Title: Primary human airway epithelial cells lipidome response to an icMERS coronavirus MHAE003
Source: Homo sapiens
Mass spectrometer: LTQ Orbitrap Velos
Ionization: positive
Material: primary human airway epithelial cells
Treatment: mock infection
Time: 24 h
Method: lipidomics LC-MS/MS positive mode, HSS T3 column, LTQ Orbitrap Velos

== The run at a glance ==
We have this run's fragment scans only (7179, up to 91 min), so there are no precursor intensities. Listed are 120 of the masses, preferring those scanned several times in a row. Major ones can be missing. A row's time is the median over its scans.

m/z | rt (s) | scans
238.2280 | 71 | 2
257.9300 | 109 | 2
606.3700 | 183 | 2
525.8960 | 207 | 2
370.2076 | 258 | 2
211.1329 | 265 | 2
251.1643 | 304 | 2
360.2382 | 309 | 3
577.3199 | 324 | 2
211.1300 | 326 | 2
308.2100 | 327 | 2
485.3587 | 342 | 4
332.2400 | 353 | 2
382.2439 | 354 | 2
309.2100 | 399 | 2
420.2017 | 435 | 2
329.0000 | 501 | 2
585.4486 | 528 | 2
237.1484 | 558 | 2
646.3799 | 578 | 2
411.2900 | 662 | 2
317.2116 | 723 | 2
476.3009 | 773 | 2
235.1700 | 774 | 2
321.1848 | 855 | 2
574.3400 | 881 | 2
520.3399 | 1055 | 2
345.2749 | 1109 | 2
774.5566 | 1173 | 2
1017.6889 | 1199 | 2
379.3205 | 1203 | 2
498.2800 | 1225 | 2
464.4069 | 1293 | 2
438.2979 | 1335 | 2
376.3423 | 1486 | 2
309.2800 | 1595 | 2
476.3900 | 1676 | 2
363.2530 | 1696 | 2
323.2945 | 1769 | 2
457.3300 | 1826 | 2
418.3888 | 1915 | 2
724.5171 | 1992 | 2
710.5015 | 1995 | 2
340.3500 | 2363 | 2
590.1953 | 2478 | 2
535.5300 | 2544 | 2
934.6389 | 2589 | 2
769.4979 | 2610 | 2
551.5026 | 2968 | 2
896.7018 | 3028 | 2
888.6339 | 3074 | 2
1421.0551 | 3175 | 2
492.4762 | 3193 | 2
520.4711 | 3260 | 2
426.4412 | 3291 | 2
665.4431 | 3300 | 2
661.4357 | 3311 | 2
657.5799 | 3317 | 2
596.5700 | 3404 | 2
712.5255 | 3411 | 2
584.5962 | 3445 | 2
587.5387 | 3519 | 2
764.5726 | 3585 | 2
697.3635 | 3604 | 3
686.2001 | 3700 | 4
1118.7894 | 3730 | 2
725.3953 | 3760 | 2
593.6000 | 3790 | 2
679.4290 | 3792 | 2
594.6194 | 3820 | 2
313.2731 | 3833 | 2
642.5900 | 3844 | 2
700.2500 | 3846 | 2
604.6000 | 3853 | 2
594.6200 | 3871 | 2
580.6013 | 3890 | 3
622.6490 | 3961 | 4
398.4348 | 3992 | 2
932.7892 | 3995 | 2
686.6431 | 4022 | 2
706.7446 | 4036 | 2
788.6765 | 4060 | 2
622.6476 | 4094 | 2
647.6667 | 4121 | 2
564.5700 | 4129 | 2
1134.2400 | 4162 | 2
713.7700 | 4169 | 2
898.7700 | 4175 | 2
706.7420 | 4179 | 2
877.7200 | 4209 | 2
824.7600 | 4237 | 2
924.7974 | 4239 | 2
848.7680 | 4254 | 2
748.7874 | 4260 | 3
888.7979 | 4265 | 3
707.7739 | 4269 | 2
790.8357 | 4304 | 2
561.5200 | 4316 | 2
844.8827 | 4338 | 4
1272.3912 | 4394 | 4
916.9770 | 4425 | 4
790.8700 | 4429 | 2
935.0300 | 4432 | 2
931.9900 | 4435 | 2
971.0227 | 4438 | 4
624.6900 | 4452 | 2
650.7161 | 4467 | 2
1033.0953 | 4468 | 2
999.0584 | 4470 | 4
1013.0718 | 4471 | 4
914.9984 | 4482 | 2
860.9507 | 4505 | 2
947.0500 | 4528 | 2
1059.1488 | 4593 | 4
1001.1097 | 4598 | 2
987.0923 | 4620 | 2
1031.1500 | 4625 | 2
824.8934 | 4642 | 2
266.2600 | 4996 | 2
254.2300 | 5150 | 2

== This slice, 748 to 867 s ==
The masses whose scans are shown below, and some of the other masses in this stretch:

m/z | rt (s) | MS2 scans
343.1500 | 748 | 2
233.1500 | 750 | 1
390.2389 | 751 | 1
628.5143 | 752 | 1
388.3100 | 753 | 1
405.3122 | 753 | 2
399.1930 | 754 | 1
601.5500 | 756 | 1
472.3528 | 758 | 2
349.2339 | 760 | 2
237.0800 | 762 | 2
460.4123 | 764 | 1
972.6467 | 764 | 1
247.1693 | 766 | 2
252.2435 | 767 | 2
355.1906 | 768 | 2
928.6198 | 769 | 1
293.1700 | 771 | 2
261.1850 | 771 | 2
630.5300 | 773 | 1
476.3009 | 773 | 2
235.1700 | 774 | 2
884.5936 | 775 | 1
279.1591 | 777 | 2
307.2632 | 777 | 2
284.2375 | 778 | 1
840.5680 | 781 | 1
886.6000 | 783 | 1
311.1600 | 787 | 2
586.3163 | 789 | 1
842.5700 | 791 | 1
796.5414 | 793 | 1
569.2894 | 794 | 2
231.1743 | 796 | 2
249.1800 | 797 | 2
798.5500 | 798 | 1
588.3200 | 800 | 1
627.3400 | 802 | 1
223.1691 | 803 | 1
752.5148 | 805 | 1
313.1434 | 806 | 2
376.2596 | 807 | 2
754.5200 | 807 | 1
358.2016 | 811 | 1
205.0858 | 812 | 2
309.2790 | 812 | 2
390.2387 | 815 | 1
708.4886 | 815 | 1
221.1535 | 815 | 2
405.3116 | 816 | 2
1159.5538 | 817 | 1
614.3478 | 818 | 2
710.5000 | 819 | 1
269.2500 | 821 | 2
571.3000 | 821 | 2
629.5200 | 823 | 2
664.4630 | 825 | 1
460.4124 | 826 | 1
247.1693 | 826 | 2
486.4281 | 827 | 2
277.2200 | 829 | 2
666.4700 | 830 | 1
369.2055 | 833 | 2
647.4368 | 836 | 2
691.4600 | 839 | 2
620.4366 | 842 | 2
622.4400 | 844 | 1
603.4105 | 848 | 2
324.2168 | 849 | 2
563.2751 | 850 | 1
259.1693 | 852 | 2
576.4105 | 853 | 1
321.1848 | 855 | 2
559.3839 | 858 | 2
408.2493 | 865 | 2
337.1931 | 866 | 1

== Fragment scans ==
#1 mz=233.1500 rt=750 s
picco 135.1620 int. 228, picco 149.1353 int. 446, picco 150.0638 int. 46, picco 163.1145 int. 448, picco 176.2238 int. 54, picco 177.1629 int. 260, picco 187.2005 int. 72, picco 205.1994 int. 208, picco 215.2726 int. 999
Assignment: Ion formula C13H22NaO2+; adduct and structure open. Another ion of the same compound would help confirm this. Much of the strong signal is not assigned to this ion.

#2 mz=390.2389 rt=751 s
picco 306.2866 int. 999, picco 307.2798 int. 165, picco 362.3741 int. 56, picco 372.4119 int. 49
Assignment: Ion formula probably C21H32N3O4+. A better scan would help confirm this. Much of the strong signal is not assigned to this ion.

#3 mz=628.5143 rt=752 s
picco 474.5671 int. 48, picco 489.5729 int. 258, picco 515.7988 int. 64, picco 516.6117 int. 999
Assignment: Reads as inorganic or metal-containing ion. A better scan would help confirm this.

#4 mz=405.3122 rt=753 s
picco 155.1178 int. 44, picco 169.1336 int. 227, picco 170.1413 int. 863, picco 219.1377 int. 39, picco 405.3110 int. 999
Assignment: Ranked ion formulas (unconfirmed): C24H41N2O3+ 0.28.

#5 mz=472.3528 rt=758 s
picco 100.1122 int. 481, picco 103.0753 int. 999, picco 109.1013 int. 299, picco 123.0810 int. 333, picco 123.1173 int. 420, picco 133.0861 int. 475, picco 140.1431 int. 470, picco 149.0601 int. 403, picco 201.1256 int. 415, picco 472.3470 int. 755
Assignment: By mass alone: 140.1431 C9H18N+, 123.1173 C9H15+, 123.0810 C8H11O+, 109.1013 C8H13+, 100.1122 C6H14N+. Ranked ion formulas (unconfirmed): C28H46N3O3+ 0.11.

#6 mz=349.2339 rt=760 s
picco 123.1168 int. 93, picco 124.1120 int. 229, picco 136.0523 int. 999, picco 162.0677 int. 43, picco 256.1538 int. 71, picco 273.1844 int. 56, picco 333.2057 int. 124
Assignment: By mass alone: 124.1120 C8H14N+, 123.1168 C9H15+.

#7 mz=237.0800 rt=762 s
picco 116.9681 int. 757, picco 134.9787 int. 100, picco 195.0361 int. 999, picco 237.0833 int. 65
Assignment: Reads as inorganic or metal-containing ion.

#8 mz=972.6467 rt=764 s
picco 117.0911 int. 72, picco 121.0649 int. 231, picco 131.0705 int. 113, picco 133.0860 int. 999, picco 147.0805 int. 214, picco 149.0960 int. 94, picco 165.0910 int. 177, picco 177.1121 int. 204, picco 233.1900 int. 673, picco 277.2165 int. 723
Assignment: Likely formula C48H90O18 ([M+NH4]+, ion C48H94NO18+).
Chance of each structure for C48H90O18 [M+NH4]+:
CC(C)(C)CC(C)(C)c1ccc(OCCOCCOCCOCCOCCOCCOCCOCCOCCOCCOCCOCCOCCOCCOCCOCCOCCO)cc1, p=0.20
CCCCCCCCc1ccc(OCCOCCOCCOCCOCCOCCOCCOCCOCCOCCOCCOCCOCCOCCOCCOCCOCCO)cc1, p=0.18
none of these, p=0.62
Fragment ions:
117.0911 C6H13O2+
121.0649 C8H9O+
131.0705 C6H11O3+
133.0860 C6H13O3+
147.0805 C10H11O+
149.0960 C10H13O+
165.0910 C10H13O2+
177.1121 C8H17O4+
233.1900 C16H25O+
277.2165 C18H29O2+

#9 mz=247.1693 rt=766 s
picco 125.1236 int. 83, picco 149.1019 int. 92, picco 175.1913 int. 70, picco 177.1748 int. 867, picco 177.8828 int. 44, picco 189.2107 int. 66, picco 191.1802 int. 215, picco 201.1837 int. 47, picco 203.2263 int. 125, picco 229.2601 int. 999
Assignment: Ion formula C16H23O2+; adduct and structure open. A better scan would help confirm this. Much of the strong signal is not assigned to this ion.

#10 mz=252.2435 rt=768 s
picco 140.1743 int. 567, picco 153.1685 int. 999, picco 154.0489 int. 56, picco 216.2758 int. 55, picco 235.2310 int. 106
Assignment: Ion formula C15H30N3+; adduct and structure open. A better scan would help confirm this. Much of the strong signal is not assigned to this ion.

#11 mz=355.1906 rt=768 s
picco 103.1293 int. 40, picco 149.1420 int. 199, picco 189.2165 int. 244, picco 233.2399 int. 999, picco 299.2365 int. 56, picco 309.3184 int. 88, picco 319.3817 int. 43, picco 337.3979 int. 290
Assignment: Ion formula C22H27O4+; adduct and structure open. A better scan would help confirm this. Much of the strong signal is not assigned to this ion.

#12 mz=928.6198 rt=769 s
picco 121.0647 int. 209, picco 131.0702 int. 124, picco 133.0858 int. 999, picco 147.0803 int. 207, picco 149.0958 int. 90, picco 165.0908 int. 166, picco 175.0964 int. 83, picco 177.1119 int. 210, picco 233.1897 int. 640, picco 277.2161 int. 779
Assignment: Likely formula C46H86O17 ([M+NH4]+, ion C46H90NO17+).
Chance of each structure for C46H86O17 [M+NH4]+:
CC(C)(C)CC(C)(C)c1ccc(OCCOCCOCCOCCOCCOCCOCCOCCOCCOCCOCCOCCOCCOCCOCCOCCO)cc1, p=0.27
CCCCCCCCc1ccc(OCCOCCOCCOCCOCCOCCOCCOCCOCCOCCOCCOCCOCCOCCOCCOCCO)cc1, p=0.13
none of these, p=0.60
Fragment ions:
121.0647 C8H9O+
131.0702 C6H11O3+
133.0858 C6H13O3+
147.0803 C10H11O+
149.0958 C10H13O+
165.0908 C10H13O2+
175.0964 C8H15O4+
177.1119 C8H17O4+
233.1897 C16H25O+
277.2161 C18H29O2+

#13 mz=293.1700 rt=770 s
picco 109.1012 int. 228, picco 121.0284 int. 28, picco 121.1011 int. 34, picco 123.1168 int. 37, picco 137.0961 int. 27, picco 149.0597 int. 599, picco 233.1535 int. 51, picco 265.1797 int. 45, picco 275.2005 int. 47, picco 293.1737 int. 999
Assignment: By mass alone: 123.1168 C9H15+, 121.1011 C9H13+, 109.1012 C8H13+.

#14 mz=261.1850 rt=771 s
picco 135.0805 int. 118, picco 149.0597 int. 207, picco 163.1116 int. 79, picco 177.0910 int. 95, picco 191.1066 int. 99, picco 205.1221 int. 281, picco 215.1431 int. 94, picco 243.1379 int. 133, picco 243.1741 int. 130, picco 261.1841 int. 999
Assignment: Likely formula C17H24O2 ([M+H]+, ion C17H25O2+).
Fragment ions:
135.0805 C9H11O+ (loss of C8H14O)
149.0597 C9H9O2+ (loss of C8H16)
163.1116 C11H15O+ (loss of C6H10O)
177.0910 C11H13O2+ (loss of C6H12)
191.1066 C12H15O2+ (loss of C5H10)
205.1221 C13H17O2+ (loss of C4H8)
215.1431 C15H19O+ (loss of C2H6O)
243.1741 C17H23O+ (loss of H2O)
261.1841 C17H25O2+ (precursor)

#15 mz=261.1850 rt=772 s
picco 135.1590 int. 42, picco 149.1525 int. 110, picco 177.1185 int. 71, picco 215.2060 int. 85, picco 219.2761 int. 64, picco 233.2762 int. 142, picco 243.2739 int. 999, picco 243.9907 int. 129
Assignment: Ion formula C17H25O2+; adduct and structure open. A better scan would help confirm this. Much of the strong signal is not assigned to this ion.

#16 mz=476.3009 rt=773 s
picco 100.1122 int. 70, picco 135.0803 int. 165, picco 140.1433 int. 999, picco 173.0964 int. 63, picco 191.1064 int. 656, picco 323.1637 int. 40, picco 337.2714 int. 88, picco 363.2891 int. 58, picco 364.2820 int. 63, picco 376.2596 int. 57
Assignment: Ion formula probably C27H42NO6+.
Fragment ions:
135.0803 C9H11O+
173.0964 C12H13O+
191.1064 C12H15O2+
337.2714 C21H37O3+ (loss of C6H5NO3)
363.2891 C23H39O3+ (loss of C4H3NO3)

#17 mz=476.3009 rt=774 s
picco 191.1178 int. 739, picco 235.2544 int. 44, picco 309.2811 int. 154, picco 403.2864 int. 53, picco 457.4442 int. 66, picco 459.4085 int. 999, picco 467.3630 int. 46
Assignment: Ion formula probably C27H42NO6+. A better scan would help confirm this. Much of the strong signal is not assigned to this ion.

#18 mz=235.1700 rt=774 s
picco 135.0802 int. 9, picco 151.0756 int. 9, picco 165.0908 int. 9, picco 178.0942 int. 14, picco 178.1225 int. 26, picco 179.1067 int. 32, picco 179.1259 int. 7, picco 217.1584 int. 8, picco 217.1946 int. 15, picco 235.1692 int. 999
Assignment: Likely formula C15H22O2 ([M+H]+, ion C15H23O2+).
Fragment ions:
135.0802 C9H11O+ (loss of C6H12O)
151.0756 C9H11O2+ (loss of C6H12)
165.0908 C10H13O2+ (loss of C5H10)
179.1067 C11H15O2+ (loss of C4H8)
217.1584 C15H21O+ (loss of H2O)
235.1692 C15H23O2+ (precursor)

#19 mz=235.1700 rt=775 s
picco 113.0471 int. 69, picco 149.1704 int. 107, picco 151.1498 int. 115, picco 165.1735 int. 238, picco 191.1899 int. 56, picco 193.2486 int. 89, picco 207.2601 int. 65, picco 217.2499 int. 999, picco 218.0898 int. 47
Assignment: Ion formula probably C15H23O2+. A better scan would help confirm this. Much of the strong signal is not assigned to this ion.

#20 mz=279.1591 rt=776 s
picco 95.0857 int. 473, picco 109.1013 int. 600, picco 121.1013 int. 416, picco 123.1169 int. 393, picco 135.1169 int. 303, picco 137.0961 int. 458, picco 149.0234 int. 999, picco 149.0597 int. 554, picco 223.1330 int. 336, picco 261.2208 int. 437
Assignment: Likely formula C16H22O4 ([M+H]+, ion C16H23O4+).
Chance of each structure for C16H22O4 [M+H]+:
Dibutyl phthalate, CCCCOC(=O)c1ccccc1C(=O)OCCCC, p=0.17
Diisobutyl phthalate, CC(C)COC(=O)c1ccccc1C(=O)OCC(C)C, p=0.10
Octyl hydrogen phthalate, CCCCCCCCOC(=O)c1ccccc1C(=O)O, p=0.06
MEHP, CCCCC(CC)COC(=O)c1ccccc1C(=O)O, p=0.03
none of these, p=0.64
Fragment ions:
95.0857 C7H11+ (loss of C9H12O4)
109.1013 C8H13+ (loss of C8H10O4)
121.1013 C9H13+ (loss of C7H10O4)
123.1169 C9H15+ (loss of C7H8O4)
135.1169 C10H15+ (loss of C6H8O4)
137.0961 C9H13O+ (loss of C7H10O3)
149.0234 C8H5O3+ (loss of C8H18O)
149.0597 C9H9O2+ (loss of C7H14O2)
223.1330 C13H19O3+ (loss of C3H4O)

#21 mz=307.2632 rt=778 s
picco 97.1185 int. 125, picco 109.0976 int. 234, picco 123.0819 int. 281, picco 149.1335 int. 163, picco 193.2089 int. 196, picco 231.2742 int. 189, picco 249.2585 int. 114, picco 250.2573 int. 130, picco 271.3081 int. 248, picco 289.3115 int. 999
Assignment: Ion formula probably C20H35O2+. Much of the strong signal is not assigned to this ion.

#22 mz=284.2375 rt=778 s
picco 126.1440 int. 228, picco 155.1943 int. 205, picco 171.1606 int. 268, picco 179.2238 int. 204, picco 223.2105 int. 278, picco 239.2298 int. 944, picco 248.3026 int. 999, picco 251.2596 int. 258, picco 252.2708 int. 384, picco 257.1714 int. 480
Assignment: Losses from the precursor: C5H7NO3 to 155.1943.

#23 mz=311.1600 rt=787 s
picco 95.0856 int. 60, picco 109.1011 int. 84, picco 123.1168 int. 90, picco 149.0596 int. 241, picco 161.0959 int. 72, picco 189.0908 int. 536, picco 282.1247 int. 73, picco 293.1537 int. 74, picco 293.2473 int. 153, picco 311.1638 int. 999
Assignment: By mass alone: 123.1168 C9H15+, 109.1011 C8H13+, 95.0856 C7H11+. Ranked ion formulas (unconfirmed): C15H23N2O5+ 0.11; C13H28O6P+ 0.10.

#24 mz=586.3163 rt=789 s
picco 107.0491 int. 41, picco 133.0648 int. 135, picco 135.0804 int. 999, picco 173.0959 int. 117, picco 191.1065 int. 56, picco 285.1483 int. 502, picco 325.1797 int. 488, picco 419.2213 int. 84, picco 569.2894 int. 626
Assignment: Ion formula C36H44NO6+; adduct and structure open. Likely class: Benzene and substituted derivatives.
Fragment ions:
107.0491 C7H7O+
133.0648 C9H9O+
135.0804 C9H11O+
173.0959 C12H13O+
191.1065 C12H15O2+
285.1483 C18H21O3+
325.1797 C21H25O3+
419.2213 C27H31O4+ (loss of C9H13NO2)
569.2894 C36H41O6+ (loss of NH3)

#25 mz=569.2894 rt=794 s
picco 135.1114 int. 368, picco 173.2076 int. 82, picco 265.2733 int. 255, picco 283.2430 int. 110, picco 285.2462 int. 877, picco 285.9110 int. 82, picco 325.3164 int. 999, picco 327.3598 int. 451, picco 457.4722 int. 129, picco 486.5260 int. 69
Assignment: Ion formula probably C36H41O6+. A better scan would help confirm this. Much of the strong signal is not assigned to this ion.

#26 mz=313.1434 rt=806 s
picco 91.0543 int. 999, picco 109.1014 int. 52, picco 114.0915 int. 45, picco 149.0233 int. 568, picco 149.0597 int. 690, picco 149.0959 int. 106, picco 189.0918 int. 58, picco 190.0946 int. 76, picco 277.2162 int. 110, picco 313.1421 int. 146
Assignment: [M+H]+ of C19H20O4; probably Benzyl butyl phthalate, CCCCOC(=O)c1ccccc1C(=O)OCc1ccccc1 or a near isomer. Likely class: Benzene and substituted derivatives.
Fragment ions:
91.0543 C7H7+
109.1014 C8H13+
149.0233 C8H5O3+ (loss of C11H16O)
149.0597 C9H9O2+ (loss of C10H12O2)
149.0959 C10H13O+ (loss of C9H8O3)
189.0918 C12H13O2+ (loss of C7H8O2)
313.1421 C19H21O4+ (precursor)

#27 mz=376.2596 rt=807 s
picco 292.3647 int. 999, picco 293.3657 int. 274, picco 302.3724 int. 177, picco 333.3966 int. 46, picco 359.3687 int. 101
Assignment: Ion formula C21H34N3O3+; adduct and structure open. A better scan would help confirm this.

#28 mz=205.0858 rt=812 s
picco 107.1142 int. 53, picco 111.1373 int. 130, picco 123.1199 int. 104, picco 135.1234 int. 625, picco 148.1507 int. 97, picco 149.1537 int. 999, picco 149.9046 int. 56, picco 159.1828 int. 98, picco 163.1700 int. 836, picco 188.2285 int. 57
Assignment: Ion formula C12H13O3+; adduct and structure open. A better scan would help confirm this. Much of the strong signal is not assigned to this ion.

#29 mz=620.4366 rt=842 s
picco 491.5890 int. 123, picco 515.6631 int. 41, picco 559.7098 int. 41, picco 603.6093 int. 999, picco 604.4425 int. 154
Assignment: Ion formula C32H62NO10+; adduct and structure open. A better scan would help confirm this. Much of the strong signal is not assigned to this ion.

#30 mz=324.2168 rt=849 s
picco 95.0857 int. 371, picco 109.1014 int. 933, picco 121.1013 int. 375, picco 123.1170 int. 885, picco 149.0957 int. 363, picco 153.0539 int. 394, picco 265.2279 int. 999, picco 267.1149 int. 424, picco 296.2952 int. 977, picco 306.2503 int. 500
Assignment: Ion formula probably C18H30NO4+.
Fragment ions:
95.0857 C7H11+
109.1014 C8H13+
121.1013 C9H13+
123.1170 C9H15+
149.0957 C10H13O+ (loss of C8H17NO3)
153.0539 C8H9O3+ (loss of C10H21NO)

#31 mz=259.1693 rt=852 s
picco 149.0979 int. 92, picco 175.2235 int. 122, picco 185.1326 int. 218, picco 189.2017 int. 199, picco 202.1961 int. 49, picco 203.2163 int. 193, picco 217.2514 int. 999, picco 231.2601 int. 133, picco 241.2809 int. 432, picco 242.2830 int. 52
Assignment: Ion formula C17H23O2+; adduct and structure open. A better scan would help confirm this. Much of the strong signal is not assigned to this ion.

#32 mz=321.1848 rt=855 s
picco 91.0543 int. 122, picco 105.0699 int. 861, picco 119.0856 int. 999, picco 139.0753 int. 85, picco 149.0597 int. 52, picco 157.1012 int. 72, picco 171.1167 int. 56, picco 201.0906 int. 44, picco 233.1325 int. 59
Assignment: Likely formula C22H24O2 ([M+H]+, ion C22H25O2+).
Fragment ions:
91.0543 C7H7+
105.0699 C8H9+
119.0856 C9H11+
139.0753 C8H11O2+ (loss of C14H14)
149.0597 C9H9O2+ (loss of C13H16)
157.1012 C12H13+ (loss of C10H12O2)
171.1167 C13H15+ (loss of C9H10O2)
201.0906 C13H13O2+ (loss of C9H12)
233.1325 C18H17+ (loss of C4H8O2)

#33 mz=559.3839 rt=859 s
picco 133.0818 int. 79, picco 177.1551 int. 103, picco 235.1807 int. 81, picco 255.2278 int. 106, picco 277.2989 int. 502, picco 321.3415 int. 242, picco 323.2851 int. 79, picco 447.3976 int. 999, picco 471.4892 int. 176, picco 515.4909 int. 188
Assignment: Ion formula C30H55O9+; adduct and structure open. A better scan would help confirm this. Much of the strong signal is not assigned to this ion.

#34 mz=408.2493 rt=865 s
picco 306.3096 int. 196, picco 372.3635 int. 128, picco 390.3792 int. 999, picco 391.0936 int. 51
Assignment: Ion formula probably C21H34N3O5+. A better scan would help confirm this. Much of the strong signal is not assigned to this ion.

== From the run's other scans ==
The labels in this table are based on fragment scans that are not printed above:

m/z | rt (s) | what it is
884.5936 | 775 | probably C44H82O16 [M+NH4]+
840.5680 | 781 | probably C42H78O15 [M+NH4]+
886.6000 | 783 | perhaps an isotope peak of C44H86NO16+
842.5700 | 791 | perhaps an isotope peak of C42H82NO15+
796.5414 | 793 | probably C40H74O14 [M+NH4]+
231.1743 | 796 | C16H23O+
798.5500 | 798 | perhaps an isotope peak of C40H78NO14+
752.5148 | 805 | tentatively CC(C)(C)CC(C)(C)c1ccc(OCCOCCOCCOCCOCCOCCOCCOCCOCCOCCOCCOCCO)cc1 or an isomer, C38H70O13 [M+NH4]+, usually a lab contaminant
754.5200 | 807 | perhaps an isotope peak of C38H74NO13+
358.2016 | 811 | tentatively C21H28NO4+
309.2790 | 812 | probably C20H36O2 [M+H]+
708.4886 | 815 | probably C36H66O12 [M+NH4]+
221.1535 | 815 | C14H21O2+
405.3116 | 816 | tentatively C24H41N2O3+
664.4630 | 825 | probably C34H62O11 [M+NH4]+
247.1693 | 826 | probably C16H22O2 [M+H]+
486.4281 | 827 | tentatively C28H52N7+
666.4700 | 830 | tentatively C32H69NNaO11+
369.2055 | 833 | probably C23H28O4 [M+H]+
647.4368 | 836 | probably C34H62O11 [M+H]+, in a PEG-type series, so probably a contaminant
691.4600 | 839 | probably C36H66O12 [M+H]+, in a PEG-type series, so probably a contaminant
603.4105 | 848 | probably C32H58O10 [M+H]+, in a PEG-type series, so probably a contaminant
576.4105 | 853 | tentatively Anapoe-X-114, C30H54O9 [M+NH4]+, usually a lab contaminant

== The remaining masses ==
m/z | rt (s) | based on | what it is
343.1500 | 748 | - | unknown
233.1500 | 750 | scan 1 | probably C13H22NaO2+ (the spectrum may be mixed)
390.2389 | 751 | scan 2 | tentatively C21H32N3O4+ (the spectrum may be mixed)
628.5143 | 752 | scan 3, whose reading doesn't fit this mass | unknown
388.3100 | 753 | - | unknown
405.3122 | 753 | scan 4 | unknown
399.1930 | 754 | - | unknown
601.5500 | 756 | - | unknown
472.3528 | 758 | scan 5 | unknown
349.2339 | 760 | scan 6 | unknown
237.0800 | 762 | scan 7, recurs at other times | probably an inorganic or metal-containing ion (perhaps background, or a peak's tail)
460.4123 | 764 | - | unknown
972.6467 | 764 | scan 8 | probably C48H90O18 [M+NH4]+
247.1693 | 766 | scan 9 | probably C16H23O2+ (the spectrum may be mixed)
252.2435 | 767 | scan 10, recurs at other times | probably C15H30N3+ (the spectrum may be mixed) (perhaps background, or a peak's tail)
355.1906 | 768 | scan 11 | probably C22H27O4+ (the spectrum may be mixed)
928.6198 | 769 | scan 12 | probably C46H86O17 [M+NH4]+
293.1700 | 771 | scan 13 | unknown
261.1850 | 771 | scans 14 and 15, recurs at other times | probably C17H24O2 [M+H]+ (perhaps background, or a peak's tail)
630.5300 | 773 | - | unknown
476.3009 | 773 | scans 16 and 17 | tentatively C27H42NO6+
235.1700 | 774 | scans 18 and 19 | probably C15H22O2 [M+H]+
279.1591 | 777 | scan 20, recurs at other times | probably C16H22O4 [M+H]+ (perhaps background, or a peak's tail)
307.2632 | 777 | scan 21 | tentatively C20H35O2+ (the spectrum may be mixed)
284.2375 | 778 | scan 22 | unknown
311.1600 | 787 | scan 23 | unknown
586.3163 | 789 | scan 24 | C36H44NO6+
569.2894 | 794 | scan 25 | tentatively C36H41O6+ (the spectrum may be mixed)
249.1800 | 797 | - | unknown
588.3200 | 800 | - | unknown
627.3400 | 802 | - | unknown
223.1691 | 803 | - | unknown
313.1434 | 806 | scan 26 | likely Benzyl butyl phthalate or an isomer, C19H20O4 [M+H]+, usually a lab contaminant
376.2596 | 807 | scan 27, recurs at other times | probably C21H34N3O3+ (perhaps background, or a peak's tail)
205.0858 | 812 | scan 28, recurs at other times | probably C12H13O3+ (the spectrum may be mixed) (perhaps background, or a peak's tail)
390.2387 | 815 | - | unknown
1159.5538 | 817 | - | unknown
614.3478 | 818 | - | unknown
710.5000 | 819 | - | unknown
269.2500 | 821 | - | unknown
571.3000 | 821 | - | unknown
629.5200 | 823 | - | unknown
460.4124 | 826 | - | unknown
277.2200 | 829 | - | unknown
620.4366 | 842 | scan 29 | probably C32H62NO10+ (the spectrum may be mixed)
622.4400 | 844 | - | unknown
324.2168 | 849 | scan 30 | tentatively C18H30NO4+
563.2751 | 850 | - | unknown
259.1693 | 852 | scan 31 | probably C17H23O2+ (the spectrum may be mixed)
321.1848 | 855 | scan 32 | probably C22H24O2 [M+H]+
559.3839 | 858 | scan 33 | probably C30H55O9+ (the spectrum may be mixed), in a PEG-type series, so probably a contaminant
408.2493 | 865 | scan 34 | tentatively C21H34N3O5+ (the spectrum may be mixed)
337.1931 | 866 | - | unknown